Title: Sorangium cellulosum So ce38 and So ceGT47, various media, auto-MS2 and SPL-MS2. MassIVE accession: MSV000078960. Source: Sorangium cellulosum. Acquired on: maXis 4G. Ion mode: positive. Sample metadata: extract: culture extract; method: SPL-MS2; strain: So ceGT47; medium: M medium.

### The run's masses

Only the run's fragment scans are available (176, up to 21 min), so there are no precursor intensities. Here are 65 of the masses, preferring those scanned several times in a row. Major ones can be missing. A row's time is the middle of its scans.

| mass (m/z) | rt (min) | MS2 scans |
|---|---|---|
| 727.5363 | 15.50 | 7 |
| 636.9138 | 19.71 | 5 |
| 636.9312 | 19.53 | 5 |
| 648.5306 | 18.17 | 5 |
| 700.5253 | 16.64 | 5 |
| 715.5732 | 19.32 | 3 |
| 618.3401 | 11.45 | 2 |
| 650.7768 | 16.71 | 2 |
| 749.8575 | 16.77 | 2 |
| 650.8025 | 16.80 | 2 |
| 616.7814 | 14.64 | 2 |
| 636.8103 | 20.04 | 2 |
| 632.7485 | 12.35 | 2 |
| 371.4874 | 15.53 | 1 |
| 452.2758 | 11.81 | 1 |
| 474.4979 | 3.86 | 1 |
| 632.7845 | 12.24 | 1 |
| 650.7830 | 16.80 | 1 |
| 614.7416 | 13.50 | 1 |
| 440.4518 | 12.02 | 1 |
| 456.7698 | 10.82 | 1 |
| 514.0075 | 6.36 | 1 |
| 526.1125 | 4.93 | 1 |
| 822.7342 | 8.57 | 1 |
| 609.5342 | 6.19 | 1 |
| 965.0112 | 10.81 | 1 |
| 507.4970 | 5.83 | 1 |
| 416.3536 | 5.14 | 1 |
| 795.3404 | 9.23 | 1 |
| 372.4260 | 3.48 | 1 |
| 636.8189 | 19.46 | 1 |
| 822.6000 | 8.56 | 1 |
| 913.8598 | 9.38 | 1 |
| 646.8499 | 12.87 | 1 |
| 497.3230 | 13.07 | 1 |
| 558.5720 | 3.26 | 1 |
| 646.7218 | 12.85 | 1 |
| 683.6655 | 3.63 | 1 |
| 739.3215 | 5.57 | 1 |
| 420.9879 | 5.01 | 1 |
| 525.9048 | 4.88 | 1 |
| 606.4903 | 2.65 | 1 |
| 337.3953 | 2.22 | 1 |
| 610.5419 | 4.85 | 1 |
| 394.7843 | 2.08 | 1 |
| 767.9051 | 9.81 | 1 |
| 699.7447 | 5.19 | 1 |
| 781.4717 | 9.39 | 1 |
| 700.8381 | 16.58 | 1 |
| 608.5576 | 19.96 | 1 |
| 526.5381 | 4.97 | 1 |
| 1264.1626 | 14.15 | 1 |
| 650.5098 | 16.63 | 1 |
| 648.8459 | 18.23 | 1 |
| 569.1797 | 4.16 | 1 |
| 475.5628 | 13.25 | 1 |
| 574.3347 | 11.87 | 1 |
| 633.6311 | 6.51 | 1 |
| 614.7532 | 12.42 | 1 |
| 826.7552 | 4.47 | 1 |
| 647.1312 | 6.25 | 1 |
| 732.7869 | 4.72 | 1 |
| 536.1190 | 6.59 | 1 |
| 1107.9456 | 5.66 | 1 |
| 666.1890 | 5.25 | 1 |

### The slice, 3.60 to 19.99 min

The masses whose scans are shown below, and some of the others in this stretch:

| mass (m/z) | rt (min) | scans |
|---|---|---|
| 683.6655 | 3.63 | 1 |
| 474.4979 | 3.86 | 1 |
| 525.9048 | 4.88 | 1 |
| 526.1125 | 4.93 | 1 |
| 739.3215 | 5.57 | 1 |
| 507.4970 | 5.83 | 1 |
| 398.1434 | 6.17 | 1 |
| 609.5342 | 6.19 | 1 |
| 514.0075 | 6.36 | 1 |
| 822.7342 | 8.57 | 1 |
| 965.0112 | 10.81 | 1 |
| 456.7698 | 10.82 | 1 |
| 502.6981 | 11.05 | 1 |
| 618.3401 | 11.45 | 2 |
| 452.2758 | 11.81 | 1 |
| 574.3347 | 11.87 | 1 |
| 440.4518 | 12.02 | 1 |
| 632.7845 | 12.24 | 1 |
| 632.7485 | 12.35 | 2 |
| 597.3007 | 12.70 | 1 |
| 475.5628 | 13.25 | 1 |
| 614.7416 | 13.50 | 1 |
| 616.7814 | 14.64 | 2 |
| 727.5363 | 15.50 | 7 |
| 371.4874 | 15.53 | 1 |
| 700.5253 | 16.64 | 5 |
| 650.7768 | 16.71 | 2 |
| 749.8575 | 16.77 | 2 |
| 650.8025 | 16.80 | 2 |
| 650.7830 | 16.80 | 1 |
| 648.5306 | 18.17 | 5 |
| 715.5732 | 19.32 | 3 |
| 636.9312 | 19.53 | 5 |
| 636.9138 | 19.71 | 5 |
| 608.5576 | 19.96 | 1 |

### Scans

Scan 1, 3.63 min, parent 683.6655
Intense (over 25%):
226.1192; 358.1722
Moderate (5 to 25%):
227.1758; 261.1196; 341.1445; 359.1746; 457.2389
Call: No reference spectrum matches. Candidate ion formulas, none certain: C42H87N2O4+, score 0.19.

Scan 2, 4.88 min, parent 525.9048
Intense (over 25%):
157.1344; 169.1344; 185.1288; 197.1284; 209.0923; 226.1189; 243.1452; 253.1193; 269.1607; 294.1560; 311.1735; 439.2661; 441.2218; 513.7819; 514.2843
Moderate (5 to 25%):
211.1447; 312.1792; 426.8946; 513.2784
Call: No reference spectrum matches. No formula scored well. By mass alone: 169.1344 C9H17N2O+, 157.1344 C8H17N2O+.

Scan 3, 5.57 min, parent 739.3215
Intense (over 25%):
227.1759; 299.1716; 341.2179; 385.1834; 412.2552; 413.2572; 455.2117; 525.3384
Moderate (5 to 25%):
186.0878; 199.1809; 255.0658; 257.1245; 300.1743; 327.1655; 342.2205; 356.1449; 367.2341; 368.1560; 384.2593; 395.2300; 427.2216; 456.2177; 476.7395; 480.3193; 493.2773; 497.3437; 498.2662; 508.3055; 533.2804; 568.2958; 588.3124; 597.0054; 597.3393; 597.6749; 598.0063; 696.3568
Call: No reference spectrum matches. Candidate ion formulas, none certain: C30H51N4O17+, score 0.13.

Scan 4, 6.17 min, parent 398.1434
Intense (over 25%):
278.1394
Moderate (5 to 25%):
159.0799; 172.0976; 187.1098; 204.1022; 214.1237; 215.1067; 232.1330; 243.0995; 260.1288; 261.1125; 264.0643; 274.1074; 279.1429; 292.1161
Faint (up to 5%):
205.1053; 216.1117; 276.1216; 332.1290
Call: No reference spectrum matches. Candidate ion formulas, none certain: C16H25NNaO9+, score 0.09.

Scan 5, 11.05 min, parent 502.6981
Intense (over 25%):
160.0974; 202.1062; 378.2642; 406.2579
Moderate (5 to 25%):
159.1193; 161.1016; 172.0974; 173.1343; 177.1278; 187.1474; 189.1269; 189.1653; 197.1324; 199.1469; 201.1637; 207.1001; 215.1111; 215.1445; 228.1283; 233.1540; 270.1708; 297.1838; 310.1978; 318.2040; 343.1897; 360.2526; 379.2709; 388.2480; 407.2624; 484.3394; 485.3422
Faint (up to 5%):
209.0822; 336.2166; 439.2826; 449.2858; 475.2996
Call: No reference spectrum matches. No formula scored well. By mass alone: 172.0974 C8H14NO3+, 160.0974 C7H14NO3+.

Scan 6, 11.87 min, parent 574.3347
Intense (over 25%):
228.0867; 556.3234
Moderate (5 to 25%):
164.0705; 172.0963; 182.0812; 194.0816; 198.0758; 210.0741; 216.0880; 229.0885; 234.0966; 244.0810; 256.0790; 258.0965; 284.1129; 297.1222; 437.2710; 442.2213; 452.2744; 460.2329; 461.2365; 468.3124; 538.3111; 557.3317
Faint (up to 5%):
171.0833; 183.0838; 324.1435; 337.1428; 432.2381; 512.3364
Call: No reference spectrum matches. Candidate ion formulas, none certain: C30H49NNaO8+, score 0.45. Precursor loses H2O to 556.3234.

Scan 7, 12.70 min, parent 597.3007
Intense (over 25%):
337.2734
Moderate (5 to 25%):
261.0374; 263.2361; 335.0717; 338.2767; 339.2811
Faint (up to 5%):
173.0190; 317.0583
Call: Tentatively the lipid LPI 18:2 (C27H49O12P, [M+H]+). (p = 0.65).
Peaks: m/z 263.2361 C18H31O+; m/z 335.0717 C9H20O11P+; m/z 337.2734 C21H37O3+

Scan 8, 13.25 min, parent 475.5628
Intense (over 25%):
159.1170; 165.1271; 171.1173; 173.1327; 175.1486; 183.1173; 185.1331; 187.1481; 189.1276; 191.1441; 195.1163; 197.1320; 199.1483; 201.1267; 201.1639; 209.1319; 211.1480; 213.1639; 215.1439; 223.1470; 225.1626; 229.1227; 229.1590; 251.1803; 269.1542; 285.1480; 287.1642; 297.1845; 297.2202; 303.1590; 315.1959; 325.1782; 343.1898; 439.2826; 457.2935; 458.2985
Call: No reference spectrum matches. No formula scored well. By mass alone: 173.1327 C13H17+, 171.1173 C13H15+, 159.1170 C12H15+.

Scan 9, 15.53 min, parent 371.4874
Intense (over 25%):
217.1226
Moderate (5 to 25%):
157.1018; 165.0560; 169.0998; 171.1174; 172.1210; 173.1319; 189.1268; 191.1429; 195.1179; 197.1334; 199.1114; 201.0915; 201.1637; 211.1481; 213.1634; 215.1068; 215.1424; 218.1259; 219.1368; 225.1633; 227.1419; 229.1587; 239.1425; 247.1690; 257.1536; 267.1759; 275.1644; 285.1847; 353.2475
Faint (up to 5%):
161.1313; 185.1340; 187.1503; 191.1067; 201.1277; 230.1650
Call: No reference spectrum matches. No formula scored well. By mass alone: 171.1174 C13H15+, 157.1018 C12H13+.

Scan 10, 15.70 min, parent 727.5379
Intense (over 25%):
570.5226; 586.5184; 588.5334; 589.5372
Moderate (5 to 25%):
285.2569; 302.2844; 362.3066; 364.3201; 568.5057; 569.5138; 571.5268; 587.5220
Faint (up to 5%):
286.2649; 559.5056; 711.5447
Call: C40H76N2O7P+; most likely C40H75N2O7P as [M+H]+. No structure assigned. (p = 0.74).
Peaks: m/z 285.2569 C21H33+; m/z 302.2844 C21H36N+; m/z 362.3066 C23H40NO2+; m/z 364.3201 C23H42NO2+; m/z 570.5226 C38H68NO2+; m/z 586.5184 C38H68NO3+; m/z 588.5334 C38H70NO3+

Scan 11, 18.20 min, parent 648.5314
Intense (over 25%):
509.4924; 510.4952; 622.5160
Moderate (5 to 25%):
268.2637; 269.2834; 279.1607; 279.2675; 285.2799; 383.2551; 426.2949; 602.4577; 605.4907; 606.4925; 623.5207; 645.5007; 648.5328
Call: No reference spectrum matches. Candidate ion formulas, none certain: C36H75NO6P+, score 0.52. Assuming C36H75NO6P+: peaks explained: 622.5160 C34H73NO6P+, 605.4907 C34H70O6P+, 509.4924 C33H65O3+, 426.2949 C20H45NO6P+, 383.2551 C18H40O6P+, 285.2799 C18H37O2+, 279.2675 C19H35O+, 269.2834 C18H37O+, 268.2637 C17H34NO+.

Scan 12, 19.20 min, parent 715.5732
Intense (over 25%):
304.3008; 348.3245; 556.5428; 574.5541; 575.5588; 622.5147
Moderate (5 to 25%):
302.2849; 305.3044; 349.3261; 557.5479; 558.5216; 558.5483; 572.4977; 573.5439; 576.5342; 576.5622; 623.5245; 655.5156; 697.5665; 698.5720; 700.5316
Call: Tentatively the lipid PE-Cer 38:2;O2 (C40H79N2O6P, [M+H]+). (p = 0.52).
Peaks: m/z 302.2849 C21H36N+; m/z 304.3008 C21H38N+; m/z 348.3245 C23H42NO+; m/z 556.5428 C38H70NO+; m/z 574.5541 C38H72NO2+; m/z 576.5342 C37H70NO3+; m/z 622.5147 C34H73NO6P+ (loss of C6H7N); m/z 655.5156 C37H72N2O5P+ (loss of C3H8O); m/z 697.5665 C40H78N2O5P+ (loss of H2O)

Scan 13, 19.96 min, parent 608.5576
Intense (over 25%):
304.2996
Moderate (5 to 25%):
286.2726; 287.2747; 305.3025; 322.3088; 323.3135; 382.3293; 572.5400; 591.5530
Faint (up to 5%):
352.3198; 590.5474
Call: Likely the lipid Cer 38:2;O3 (C38H73NO4, [M+H]+). (p = 0.89).
Peaks: m/z 286.2726 C17H36NO2+; m/z 287.2747 C21H35+; m/z 304.2996 C21H38N+; m/z 322.3088 C21H40NO+; m/z 352.3198 C22H42NO2+; m/z 382.3293 C23H44NO3+; m/z 572.5400 C38H70NO2+ (loss of 2 H2O); m/z 590.5474 C38H72NO3+ (loss of H2O)

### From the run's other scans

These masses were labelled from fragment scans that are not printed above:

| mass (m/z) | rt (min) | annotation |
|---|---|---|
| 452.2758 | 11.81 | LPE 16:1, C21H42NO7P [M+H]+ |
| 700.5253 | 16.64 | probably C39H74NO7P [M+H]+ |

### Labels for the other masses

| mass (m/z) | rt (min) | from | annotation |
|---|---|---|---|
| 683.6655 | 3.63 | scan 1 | unknown |
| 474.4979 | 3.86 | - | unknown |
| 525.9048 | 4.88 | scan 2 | unknown |
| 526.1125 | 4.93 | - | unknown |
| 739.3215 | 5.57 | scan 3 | unknown |
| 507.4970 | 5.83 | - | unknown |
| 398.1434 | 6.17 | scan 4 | unknown |
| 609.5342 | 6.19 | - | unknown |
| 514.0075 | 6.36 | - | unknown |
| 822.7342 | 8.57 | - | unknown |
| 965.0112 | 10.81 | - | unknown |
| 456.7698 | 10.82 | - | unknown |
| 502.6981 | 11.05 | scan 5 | unknown |
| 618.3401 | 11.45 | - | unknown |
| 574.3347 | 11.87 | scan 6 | unknown |
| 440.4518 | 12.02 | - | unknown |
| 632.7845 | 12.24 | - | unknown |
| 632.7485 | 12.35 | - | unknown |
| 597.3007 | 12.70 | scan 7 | tentatively LPI 18:2, C27H49O12P [M+H]+ |
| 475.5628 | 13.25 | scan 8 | unknown |
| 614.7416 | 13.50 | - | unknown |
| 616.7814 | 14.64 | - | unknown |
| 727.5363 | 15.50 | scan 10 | probably C40H75N2O7P [M+H]+ |
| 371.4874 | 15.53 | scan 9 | unknown |
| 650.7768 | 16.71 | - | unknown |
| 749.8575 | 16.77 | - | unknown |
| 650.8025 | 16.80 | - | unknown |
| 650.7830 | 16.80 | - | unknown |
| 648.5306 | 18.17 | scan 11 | unknown |
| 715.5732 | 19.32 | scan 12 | tentatively PE-Cer 38:2;O2, C40H79N2O6P [M+H]+ |
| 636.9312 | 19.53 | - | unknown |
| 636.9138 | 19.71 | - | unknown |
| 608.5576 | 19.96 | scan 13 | likely Cer 38:2;O3, C38H73NO4 [M+H]+ |